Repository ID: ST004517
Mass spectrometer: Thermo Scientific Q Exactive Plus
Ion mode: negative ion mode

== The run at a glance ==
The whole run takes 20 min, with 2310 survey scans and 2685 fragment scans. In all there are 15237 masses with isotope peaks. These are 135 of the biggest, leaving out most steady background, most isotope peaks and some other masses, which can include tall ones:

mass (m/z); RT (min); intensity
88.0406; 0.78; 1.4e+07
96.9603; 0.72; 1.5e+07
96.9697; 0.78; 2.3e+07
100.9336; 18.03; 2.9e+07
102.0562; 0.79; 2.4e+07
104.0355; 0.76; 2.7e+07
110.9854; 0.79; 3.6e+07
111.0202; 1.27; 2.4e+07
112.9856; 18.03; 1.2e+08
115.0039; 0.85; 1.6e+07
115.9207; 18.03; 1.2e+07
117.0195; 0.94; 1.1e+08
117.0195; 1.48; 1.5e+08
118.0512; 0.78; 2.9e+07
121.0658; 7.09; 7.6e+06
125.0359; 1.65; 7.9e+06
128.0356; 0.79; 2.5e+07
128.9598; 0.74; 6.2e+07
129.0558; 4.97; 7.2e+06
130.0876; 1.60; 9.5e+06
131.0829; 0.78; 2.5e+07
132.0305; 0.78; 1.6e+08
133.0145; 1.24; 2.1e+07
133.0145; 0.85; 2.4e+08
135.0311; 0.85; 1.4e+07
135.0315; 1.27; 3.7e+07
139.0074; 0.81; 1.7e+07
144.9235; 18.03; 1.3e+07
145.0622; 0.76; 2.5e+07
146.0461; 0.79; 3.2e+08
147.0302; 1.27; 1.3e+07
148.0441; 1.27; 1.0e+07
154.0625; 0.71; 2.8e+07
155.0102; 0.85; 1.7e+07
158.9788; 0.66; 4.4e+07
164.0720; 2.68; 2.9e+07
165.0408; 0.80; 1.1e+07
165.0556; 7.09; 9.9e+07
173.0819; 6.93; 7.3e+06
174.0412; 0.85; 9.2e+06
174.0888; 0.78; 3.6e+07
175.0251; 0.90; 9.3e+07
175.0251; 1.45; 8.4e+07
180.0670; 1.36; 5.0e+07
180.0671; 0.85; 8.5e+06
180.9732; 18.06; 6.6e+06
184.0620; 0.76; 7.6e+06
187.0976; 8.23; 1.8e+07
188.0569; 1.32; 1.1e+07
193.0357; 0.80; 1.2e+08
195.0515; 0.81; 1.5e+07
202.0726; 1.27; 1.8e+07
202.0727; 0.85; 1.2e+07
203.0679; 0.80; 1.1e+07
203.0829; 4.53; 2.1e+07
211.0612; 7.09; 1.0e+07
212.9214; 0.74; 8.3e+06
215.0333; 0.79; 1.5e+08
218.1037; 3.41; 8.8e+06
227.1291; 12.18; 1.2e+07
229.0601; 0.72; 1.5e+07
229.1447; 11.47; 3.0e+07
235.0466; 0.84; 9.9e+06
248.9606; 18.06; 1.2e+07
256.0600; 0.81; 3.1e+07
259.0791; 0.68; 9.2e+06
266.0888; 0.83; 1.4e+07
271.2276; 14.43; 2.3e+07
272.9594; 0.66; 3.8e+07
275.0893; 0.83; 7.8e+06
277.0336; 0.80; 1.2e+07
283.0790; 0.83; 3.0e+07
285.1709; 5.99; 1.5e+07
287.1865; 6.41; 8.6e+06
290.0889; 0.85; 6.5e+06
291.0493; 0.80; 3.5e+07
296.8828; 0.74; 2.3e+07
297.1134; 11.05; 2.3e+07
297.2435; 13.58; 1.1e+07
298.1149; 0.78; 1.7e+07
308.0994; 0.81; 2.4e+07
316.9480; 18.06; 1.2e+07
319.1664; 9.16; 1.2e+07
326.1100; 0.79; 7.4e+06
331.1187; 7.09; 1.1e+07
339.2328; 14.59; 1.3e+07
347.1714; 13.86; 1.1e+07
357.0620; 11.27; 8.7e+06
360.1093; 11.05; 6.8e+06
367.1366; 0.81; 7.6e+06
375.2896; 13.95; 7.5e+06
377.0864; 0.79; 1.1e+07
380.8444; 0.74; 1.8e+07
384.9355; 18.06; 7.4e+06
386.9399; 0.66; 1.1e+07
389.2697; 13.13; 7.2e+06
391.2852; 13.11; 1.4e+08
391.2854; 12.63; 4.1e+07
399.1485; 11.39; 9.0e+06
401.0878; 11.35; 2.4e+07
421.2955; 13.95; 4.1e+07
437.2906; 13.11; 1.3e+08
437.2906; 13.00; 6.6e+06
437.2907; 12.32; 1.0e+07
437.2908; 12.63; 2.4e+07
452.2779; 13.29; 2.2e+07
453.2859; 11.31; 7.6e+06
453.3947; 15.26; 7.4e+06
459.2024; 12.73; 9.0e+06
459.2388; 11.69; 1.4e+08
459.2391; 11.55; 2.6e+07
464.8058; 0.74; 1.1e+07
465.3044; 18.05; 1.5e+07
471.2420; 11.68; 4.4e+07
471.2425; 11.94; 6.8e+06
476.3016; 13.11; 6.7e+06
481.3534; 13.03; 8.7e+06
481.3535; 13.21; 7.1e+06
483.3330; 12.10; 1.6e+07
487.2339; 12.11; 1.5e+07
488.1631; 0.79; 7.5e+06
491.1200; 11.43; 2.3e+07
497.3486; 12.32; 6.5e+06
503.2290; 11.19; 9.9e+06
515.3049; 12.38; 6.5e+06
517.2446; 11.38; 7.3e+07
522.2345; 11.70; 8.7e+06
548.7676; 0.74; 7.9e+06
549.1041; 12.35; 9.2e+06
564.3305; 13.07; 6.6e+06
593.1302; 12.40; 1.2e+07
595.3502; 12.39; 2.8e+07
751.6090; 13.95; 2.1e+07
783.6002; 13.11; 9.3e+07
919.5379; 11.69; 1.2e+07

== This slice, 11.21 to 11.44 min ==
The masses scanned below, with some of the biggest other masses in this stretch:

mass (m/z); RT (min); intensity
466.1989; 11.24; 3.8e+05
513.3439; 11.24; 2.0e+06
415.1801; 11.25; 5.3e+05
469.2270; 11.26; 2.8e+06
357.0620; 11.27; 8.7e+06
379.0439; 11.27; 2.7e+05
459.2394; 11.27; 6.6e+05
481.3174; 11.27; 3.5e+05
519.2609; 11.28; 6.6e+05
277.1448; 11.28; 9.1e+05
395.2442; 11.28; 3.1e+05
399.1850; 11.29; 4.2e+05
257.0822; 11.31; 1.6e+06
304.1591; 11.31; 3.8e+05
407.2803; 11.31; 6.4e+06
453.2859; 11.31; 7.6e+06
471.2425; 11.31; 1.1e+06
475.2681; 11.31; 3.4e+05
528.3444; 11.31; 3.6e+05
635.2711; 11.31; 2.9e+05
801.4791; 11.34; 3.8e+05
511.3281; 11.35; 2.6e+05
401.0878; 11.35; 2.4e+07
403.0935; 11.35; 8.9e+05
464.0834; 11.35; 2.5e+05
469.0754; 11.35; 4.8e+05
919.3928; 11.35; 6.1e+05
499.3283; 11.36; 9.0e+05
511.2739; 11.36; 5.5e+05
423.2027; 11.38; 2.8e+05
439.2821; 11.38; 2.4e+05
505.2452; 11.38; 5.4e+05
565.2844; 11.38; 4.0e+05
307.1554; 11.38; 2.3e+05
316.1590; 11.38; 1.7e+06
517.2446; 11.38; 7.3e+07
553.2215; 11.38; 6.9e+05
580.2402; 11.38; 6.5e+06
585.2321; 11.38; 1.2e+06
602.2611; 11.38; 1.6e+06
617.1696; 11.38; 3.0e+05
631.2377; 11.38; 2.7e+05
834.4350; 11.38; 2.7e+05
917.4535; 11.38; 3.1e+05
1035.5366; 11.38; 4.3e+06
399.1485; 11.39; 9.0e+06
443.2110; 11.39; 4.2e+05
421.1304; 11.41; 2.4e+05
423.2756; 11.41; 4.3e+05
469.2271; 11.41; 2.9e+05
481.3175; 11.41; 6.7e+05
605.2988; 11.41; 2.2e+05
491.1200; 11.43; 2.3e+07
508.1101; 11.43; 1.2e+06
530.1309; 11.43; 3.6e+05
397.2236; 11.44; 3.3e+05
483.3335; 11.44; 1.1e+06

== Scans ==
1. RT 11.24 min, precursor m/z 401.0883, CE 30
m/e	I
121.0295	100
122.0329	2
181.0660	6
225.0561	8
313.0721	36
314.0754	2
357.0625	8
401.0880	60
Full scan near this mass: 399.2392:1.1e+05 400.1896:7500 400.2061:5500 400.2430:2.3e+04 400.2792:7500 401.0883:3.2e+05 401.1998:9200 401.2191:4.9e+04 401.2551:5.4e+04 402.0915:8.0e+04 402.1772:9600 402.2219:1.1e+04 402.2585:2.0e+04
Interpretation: Ion formula probably C20H17O9-.
Chance of each structure for C20H18O9 [M-H]-:
- O=C(O)c1ccc(C(=O)OCCOC(=O)c2ccc(C(=O)OCCO)cc2)cc1, p=0.34
- O=C(O)c1ccc(C(=O)OCCOCCOC(=O)c2ccc(C(=O)O)cc2)cc1, p=0.08
- none of these, p=0.58
Fragment ions:
- 401.0880 precursor
- 357.0625 C18H13O8- (C2H4O lost)
- 313.0721 C17H13O6- (C3H4O3 lost)
- 225.0561 C14H9O3- (C6H8O6 lost)
- 181.0660 C13H9O-
- 121.0295 C7H5O2-

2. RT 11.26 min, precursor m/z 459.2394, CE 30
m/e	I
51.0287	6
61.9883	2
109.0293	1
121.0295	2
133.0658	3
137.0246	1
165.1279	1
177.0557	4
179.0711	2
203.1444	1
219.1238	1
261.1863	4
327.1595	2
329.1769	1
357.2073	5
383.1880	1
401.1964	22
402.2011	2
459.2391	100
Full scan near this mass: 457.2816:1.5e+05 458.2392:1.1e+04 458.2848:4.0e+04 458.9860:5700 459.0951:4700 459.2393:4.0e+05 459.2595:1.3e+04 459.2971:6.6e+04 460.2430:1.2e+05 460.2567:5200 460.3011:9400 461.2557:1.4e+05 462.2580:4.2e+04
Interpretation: Ion formula C26H35O7-; adduct and structure open.
Fragment ions:
- 459.2391 precursor
- 401.1964 C23H29O6- (C3H6O lost)
- 383.1880 C23H27O5- (C3H8O2 lost)
- 357.2073 C22H29O4- (C4H6O3 lost)
- 329.1769 C20H25O4- (C6H10O3 lost)
- 327.1595 C20H23O4- (C6H12O3 lost)
- 261.1863 C17H25O2- (C9H10O5 lost)
- 219.1238 C10H19O5-
- 203.1444 C14H19O-
- 179.0711 C10H11O3-
- 177.0557 C10H9O3-
- 165.1279 C11H17O-
- 137.0246 C7H5O3-
- 133.0658 C9H9O-
- 121.0295 C7H5O2-
- 109.0293 C6H5O2-

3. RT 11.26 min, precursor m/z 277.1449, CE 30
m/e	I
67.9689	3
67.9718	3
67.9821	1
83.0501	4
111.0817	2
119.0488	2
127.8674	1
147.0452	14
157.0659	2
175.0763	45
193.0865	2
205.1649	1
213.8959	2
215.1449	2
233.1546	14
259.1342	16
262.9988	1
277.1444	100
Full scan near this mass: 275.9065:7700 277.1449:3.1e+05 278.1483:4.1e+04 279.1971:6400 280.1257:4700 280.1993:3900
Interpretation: Likely formula C16H22O4 ([M-H]-, ion C16H21O4-).
Fragment ions:
- 277.1444 precursor
- 259.1342 C16H19O3- (H2O lost)
- 233.1546 C15H21O2- (CO2 lost)
- 215.1449 C15H19O- (CH2O3 lost)
- 193.0865 C11H13O3- (C5H8O lost)
- 175.0763 C11H11O2- (C5H10O2 lost)
- 147.0452 C9H7O2- (C7H14O2 lost)
- 111.0817 C7H11O- (C9H10O3 lost)
- 83.0501 C5H7O- (C11H14O3 lost)

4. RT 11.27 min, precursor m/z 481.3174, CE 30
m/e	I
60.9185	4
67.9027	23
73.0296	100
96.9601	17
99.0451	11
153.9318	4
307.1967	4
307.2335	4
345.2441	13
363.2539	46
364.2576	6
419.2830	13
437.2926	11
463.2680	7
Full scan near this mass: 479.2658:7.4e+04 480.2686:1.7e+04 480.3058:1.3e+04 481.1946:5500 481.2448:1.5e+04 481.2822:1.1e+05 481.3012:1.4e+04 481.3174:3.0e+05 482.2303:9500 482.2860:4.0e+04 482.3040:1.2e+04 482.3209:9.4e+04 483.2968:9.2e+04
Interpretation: Unknown.

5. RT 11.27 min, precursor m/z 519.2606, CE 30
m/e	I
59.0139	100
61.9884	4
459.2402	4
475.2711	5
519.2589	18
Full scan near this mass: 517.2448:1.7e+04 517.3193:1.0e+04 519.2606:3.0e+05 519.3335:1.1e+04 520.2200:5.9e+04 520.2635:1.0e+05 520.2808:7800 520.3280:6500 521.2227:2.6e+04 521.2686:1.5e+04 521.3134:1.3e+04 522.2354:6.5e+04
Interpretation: Likely formula C28H40O9 ([M-H]-, ion C28H39O9-).
Fragment ions:
- 519.2589 precursor
- 475.2711 C27H39O7- (CO2 lost)
- 59.0139 C2H3O2-

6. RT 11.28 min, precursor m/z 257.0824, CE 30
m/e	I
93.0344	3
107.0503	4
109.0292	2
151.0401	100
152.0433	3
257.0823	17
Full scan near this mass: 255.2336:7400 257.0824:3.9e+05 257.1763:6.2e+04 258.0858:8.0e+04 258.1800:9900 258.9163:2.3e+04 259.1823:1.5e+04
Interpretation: [M-H]- of C15H14O4, probably Davidigenin, O=C(CCc1ccc(O)cc1)c1ccc(O)cc1O. Class: Linear 1,3-diarylpropanoids.
Chance of each structure for C15H14O4 [M-H]-:
- Davidigenin, O=C(CCc1ccc(O)cc1)c1ccc(O)cc1O, p=0.72
- none of these, p=0.28
Fragment ions:
- 257.0823 precursor
- 151.0401 C8H7O3- (piece *CC(=O)c1ccc(O)cc1O)

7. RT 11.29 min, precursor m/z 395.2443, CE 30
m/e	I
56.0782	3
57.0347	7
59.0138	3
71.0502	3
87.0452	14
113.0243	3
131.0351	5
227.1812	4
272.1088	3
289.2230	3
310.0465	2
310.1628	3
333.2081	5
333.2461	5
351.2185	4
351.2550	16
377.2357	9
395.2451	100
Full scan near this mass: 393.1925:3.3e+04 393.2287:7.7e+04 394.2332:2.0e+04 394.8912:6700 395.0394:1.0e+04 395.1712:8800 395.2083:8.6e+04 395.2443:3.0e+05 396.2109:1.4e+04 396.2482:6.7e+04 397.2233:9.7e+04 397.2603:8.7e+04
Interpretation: Ion formula C22H35O6-; adduct and structure open.
Fragment ions:
- 395.2451 precursor
- 351.2550 C21H35O4- (CO2 lost)
- 351.2185 C20H31O5- (C2H4O lost)
- 333.2081 C20H29O4- (C2H6O2 lost)
- 227.1812 C17H23- (C5H12O6 lost)
- 131.0351 C5H7O4-
- 113.0243 C5H5O3-
- 87.0452 C4H7O2-
- 71.0502 C4H7O-
- 59.0138 C2H3O2-
- 57.0347 C3H5O-

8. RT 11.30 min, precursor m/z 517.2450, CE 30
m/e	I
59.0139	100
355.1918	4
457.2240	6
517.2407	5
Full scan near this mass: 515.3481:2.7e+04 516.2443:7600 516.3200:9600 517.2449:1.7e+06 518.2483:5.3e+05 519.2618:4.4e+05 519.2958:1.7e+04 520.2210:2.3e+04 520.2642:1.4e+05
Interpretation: Ion formula C28H37O9-; adduct and structure open.
Fragment ions:
- 517.2407 precursor
- 457.2240 C26H33O7- (C2H4O2 lost)
- 59.0139 C2H3O2-

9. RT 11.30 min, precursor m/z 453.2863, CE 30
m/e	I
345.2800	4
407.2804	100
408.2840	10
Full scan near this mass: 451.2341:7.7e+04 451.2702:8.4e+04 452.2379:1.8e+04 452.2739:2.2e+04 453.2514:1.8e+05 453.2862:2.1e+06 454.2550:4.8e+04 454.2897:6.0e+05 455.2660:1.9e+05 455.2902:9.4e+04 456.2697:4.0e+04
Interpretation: Ion formula C25H41O7-; adduct and structure open. Class: Steroids and steroid derivatives.
Fragment ions:
- 407.2804 C24H39O5- (CH2O2 lost)
- 345.2800 C23H37O2- (C2H4O5 lost)

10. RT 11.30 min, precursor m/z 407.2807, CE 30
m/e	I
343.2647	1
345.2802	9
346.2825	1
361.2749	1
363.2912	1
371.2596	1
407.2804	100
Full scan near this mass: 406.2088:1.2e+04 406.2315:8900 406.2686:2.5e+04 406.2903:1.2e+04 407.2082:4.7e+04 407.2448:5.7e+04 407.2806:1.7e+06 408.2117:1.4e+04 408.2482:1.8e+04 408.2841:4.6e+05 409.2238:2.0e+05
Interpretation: Appears at about the same time as scan 9, and together they fit one molecule, C24H40O5, as [M+HCOO]- there and [M-H]- here. The ion is then C24H39O5-.
Fragment ions:
- 407.2804 precursor
- 371.2596 C24H35O3- (2 H2O lost)
- 363.2912 C23H39O3- (CO2 lost)
- 361.2749 C23H37O3- (CH2O2 lost)
- 345.2802 C23H37O2- (CH2O3 lost)
- 343.2647 C23H35O2- (CH2O2 + H2O lost)

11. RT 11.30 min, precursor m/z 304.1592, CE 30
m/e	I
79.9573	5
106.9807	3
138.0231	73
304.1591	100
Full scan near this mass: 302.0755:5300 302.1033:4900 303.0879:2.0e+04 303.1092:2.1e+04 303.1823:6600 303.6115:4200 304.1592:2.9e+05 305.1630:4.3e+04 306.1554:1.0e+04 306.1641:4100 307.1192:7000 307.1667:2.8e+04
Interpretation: Ion formula probably C14H26NO4S-.
Chance of each structure for C14H27NO4S [M-H]-:
- 2-[methyl-[(E)-undec-2-enoyl]amino]ethanesulfonic acid, CCCCCCCCC=CC(=O)N(C)CCS(=O)(=O)O, p=0.26
- 2-[methyl(undec-10-enoyl)amino]ethanesulfonic acid, C=CCCCCCCCCC(=O)N(C)CCS(=O)(=O)O, p=0.06
- none of these, p=0.68
Fragment ions:
- 304.1591 precursor
- 138.0231 C3H8NO3S- (C11H18O lost)
- 106.9807 C2H3O3S- (C12H23NO lost)

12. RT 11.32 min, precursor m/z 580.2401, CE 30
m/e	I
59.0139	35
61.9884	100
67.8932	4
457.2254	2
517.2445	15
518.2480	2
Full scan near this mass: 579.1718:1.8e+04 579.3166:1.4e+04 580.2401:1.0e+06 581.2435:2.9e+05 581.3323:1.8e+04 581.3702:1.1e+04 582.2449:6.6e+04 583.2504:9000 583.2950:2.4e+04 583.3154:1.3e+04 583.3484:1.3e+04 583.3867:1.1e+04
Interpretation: Elutes with scan 8, and together they fit one molecule, C28H38O9, as [M-H]- there and [M+NO3]- here. Going by this scan only: Formula candidates: C28H38NO12-, score 0.75.

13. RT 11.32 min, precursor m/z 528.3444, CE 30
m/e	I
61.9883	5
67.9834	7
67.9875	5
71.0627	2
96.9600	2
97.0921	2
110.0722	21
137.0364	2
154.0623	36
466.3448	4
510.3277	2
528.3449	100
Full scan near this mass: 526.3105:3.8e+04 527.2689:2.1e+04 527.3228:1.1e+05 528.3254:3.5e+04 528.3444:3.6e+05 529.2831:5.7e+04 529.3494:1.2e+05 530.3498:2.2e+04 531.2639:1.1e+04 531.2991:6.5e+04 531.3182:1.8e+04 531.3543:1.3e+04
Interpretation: Ion formula C30H46N3O5-; adduct and structure open. Class: Steroids and steroid derivatives.
Fragment ions:
- 528.3449 precursor
- 466.3448 C29H44N3O2- (CH2O3 lost)
- 154.0623 C6H8N3O2-
- 137.0364 C6H5N2O2-
- 110.0722 C5H8N3-

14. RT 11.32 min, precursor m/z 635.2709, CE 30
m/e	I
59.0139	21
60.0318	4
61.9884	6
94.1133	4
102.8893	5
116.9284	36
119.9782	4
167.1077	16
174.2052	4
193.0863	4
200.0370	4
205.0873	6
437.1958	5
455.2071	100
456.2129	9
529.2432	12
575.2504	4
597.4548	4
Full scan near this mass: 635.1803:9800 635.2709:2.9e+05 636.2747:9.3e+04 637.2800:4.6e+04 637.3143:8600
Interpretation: Ion formula probably C32H43O13-.
Fragment ions:
- 575.2504 C30H39O11- (C2H4O2 lost)
- 529.2432 C29H37O9- (C3H6O4 lost)
- 455.2071 C26H31O7- (C6H12O6 lost)
- 437.1958 C26H29O6- (C6H14O7 lost)
- 205.0873 C12H13O3-
- 193.0863 C11H13O3-
- 167.1077 C10H15O2-
- 59.0139 C2H3O2-

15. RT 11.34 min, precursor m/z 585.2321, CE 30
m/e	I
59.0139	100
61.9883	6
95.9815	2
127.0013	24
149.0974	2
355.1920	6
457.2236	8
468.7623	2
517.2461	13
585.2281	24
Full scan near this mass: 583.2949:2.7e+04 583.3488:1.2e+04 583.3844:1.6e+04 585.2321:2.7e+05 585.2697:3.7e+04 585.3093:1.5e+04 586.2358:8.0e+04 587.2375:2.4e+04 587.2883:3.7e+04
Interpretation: Comes out with scan 8, and together they fit one molecule, C28H38O9, as [M-H]- there and [M-H+HCOONa]- here. The ion is then C29H38NaO11-.
Fragment ions:
- 585.2281 precursor
- 517.2461 C28H37O9- (CHNaO2 lost)
- 457.2236 C26H33O7- (C3H5NaO4 lost)
- 355.1920 C22H27O4-
- 127.0013 C3H4NaO4-
- 59.0139 C2H3O2-

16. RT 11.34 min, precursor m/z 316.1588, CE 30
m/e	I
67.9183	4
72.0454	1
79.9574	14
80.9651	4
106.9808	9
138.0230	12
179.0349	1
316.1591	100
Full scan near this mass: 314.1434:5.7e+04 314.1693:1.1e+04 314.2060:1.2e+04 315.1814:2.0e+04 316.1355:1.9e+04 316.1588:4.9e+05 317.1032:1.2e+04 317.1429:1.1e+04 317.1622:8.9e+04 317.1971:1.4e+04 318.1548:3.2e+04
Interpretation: Likely formula C15H27NO4S ([M-H]-, ion C15H26NO4S-).
Fragment ions:
- 316.1591 precursor
- 138.0230 C3H8NO3S- (C12H18O lost)
- 106.9808 C2H3O3S-
- 80.9651 HO3S-
- 72.0454 C3H6NO-

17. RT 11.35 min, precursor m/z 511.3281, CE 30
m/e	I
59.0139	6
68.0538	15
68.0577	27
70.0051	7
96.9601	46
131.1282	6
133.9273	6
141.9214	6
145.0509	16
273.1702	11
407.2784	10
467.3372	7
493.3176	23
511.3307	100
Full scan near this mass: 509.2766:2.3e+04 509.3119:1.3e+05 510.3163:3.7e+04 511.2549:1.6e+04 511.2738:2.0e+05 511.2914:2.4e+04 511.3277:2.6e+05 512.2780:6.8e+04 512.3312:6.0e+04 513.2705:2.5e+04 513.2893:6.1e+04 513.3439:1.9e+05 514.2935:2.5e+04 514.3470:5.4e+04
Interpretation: Precursor loses H2O to 493.3176, CO2 to 467.3372.

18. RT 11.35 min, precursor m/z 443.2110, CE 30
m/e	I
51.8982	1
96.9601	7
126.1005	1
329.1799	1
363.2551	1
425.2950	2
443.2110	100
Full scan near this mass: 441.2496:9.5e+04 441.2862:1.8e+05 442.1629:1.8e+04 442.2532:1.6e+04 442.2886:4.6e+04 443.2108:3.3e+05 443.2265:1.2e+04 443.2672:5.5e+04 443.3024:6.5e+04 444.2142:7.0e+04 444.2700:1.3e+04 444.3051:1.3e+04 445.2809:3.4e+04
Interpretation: Ion formula probably C22H35O7S-. Another ion of the same compound would help confirm this.
Fragment ions:
- 443.2110 precursor
- 363.2551 C22H35O4- (SO3 lost)
- 329.1799 C17H29O4S- (C5H6O3 lost)
- 96.9601 HO4S-

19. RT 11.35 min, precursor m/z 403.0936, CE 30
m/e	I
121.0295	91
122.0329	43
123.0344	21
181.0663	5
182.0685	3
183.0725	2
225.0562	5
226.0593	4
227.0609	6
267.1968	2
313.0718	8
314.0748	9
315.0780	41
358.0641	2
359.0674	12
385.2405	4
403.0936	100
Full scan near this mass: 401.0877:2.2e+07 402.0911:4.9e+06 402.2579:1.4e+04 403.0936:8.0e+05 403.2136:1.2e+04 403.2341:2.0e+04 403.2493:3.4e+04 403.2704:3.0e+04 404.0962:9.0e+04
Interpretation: Formula candidates: C14H19N4O8S-, score 0.42.

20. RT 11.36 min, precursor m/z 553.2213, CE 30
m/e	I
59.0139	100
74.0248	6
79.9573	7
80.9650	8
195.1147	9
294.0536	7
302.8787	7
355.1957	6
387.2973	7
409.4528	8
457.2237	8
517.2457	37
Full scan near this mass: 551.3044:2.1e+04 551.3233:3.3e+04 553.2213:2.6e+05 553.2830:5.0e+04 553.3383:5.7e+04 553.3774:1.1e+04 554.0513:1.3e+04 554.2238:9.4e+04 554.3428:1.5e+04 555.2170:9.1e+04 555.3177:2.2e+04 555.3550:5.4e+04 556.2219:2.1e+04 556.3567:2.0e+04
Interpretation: Elutes with scan 15, and together they fit one molecule, C28H38O9, as [M-H+HCOONa]- there and [M+Cl]- here. So this ion is probably C28H38ClO9-.
Fragment ions:
- 517.2457 C28H37O9- (HCl lost)
- 457.2237 C26H33O7- (C2H5ClO2 lost)
- 355.1957 C15H31O9- (C13H7Cl lost)
- 195.1147 C9H20ClO2-
- 59.0139 C2H3O2-

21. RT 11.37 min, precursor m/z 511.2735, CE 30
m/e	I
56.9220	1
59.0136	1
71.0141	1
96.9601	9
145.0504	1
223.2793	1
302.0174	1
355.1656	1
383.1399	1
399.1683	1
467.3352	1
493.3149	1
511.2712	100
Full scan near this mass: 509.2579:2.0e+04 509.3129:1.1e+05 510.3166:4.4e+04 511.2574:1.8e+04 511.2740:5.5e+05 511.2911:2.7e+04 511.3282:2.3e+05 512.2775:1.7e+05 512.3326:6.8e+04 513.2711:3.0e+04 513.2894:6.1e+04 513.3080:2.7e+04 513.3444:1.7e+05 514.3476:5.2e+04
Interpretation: Formula candidates: C27H43O7S-, score 0.30.

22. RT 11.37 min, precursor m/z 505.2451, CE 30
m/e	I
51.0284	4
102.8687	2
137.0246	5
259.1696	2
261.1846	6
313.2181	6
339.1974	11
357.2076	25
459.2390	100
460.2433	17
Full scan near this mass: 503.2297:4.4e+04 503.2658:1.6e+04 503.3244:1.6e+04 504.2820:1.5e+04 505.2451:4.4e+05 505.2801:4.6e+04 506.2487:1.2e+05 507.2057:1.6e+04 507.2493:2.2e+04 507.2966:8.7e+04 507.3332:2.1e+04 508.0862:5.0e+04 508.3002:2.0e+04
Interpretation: Ion formula probably C27H37O9-.
Fragment ions:
- 459.2390 C26H35O7- (CH2O2 lost)
- 357.2076 C22H29O4- (C5H8O5 lost)
- 339.1974 C22H27O3- (C5H10O6 lost)
- 313.2181 C21H29O2- (C6H8O7 lost)
- 261.1846 C17H25O2-
- 137.0246 C7H5O3-

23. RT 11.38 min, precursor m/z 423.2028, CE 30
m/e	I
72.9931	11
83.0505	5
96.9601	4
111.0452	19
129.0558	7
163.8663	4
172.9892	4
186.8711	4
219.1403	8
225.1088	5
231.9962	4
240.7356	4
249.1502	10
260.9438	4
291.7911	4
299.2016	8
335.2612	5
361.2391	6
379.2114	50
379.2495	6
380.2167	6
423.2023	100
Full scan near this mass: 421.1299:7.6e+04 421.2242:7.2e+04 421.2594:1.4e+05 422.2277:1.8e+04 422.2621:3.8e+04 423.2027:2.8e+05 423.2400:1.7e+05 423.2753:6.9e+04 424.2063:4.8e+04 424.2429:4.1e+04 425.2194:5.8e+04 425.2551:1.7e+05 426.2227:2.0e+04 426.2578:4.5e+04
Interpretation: Ion formula probably C22H31O8-.
Fragment ions:
- 423.2023 precursor
- 379.2114 C21H31O6- (CO2 lost)
- 299.2016 C20H27O2- (C2H4O6 lost)
- 249.1502 C15H21O3- (C7H10O5 lost)
- 129.0558 C6H9O3-
- 111.0452 C6H7O2-
- 83.0505 C5H7O-
- 72.9931 C2HO3-

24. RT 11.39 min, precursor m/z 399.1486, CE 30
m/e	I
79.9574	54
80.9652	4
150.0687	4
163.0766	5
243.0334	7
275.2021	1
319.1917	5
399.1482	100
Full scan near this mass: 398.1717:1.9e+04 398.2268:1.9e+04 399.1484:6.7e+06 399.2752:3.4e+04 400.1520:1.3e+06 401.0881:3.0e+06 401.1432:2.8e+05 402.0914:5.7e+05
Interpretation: Ion formula C19H27O7S-; adduct and structure open. Class: Benzopyrans.
Fragment ions:
- 399.1482 precursor
- 319.1917 C19H27O4- (SO3 lost)
- 243.0334 C10H11O5S- (C9H16O2 lost)
- 163.0766 C10H11O2-
- 80.9652 HO3S-

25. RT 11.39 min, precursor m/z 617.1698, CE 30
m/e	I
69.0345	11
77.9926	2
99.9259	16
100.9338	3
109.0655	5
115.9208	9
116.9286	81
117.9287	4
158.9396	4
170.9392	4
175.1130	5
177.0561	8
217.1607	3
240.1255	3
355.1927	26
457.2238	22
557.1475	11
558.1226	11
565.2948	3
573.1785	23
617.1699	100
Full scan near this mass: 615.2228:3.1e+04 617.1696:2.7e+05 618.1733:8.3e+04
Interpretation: Precursor loses CO2 to 573.1785, C2H4O2 to 557.1475.

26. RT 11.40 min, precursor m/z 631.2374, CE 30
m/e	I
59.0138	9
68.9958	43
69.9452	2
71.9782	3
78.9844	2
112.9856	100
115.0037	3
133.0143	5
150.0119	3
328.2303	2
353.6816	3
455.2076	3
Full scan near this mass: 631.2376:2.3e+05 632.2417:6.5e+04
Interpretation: Comes out with scan 15, and together they fit one molecule, C28H38O9, as [M-H+HCOONa]- there and [M+CF3COO]- here. That would make the ion C30H38F3O11-.
Fragment ions:
- 133.0143 C4H5O5-
- 112.9856 C2F3O2-
- 68.9958 CF3-
- 59.0138 C2H3O2-

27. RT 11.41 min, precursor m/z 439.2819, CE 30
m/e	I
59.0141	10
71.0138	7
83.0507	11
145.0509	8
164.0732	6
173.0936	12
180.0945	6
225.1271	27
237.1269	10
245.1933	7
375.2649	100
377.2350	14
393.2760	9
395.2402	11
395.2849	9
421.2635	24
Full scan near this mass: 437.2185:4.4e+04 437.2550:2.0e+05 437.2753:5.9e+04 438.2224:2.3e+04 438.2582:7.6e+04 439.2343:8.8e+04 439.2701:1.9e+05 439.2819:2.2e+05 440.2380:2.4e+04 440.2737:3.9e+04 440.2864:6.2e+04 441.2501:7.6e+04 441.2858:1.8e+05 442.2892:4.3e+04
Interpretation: Precursor loses CH2O2 + H2O to 375.2649. The spectrum may be mixed.

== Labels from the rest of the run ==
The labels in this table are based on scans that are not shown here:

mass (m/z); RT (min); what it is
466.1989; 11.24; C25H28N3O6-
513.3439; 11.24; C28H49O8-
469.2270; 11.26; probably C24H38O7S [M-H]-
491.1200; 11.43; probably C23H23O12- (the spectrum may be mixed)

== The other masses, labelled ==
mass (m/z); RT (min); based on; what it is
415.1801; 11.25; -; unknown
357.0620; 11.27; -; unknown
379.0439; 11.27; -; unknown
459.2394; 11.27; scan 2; C26H35O7-
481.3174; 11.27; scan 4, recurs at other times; unknown (perhaps background, or a peak's tail)
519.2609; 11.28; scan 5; probably C28H40O9 [M-H]-
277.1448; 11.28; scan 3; probably C16H22O4 [M-H]-
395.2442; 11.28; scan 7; C22H35O6-
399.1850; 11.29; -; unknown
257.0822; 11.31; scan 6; likely Davidigenin, C15H14O4 [M-H]-
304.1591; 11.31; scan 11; tentatively C14H26NO4S-
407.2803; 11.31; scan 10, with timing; probably [M-H]- of the molecule that gives 453.2859 (C24H40O5)
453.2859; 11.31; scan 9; C25H41O7-, which with 407.2803 and 475.2681 fits [M+HCOO]- of C24H40O5
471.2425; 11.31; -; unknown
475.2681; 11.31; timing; probably [M-H+HCOONa]- of the molecule that gives 453.2859 (C24H40O5)
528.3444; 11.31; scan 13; C30H46N3O5-
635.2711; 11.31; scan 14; tentatively C32H43O13-
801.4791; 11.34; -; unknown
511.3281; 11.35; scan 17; unknown
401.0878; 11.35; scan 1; tentatively C20H17O9-, which with 464.0834 and 469.0754 fits [M-H]- of C20H18O9
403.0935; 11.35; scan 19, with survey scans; probably an isotope peak of 401.0878
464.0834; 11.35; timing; probably [M+NO3]- of the molecule that gives 401.0878 (tentatively C20H18O9)
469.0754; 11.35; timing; probably [M-H+HCOONa]- of the molecule that gives 401.0878 (tentatively C20H18O9)
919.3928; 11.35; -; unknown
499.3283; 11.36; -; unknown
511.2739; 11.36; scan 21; unknown
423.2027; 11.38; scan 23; tentatively C22H31O8-
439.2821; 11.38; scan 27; unknown
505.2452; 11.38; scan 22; tentatively C27H37O9-
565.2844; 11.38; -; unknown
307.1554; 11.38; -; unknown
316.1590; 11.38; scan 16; probably C15H27NO4S [M-H]-
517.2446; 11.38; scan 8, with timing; probably [M-H]- of the molecule that gives 585.2321 (C28H38O9)
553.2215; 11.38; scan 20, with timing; probably [M+Cl]- of the molecule that gives 585.2321 (C28H38O9)
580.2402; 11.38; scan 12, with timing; probably [M+NO3]- of the molecule that gives 585.2321 (C28H38O9)
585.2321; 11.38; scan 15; probably C28H38O9 [M-H+HCOONa]-
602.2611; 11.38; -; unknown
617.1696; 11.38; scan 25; unknown
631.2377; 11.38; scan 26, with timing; probably [M+CF3COO]- of the molecule that gives 585.2321 (C28H38O9)
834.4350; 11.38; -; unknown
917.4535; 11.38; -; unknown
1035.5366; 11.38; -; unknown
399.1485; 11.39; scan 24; C19H27O7S-
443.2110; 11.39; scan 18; tentatively C22H35O7S-
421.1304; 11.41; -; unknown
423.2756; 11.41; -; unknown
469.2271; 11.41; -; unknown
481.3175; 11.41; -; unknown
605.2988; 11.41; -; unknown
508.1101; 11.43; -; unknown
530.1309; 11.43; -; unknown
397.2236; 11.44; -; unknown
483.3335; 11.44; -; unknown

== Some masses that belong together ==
- At 11.31 min, 3 masses probably come from one molecule, C24H40O5: 453.2859 [M+HCOO]-, 407.2803 [M-H]- and 475.2681 [M-H+HCOONa]-.
- At 11.35 min, 3 masses probably come from one molecule, C20H18O9: 401.0878 [M-H]-, 464.0834 [M+NO3]- and 469.0754 [M-H+HCOONa]-.
- At 11.38 min, 5 masses probably come from one molecule, C28H38O9: 585.2321 [M-H+HCOONa]-, 517.2446 [M-H]-, 553.2215 [M+Cl]-, 580.2402 [M+NO3]- and 631.2377 [M+CF3COO]-.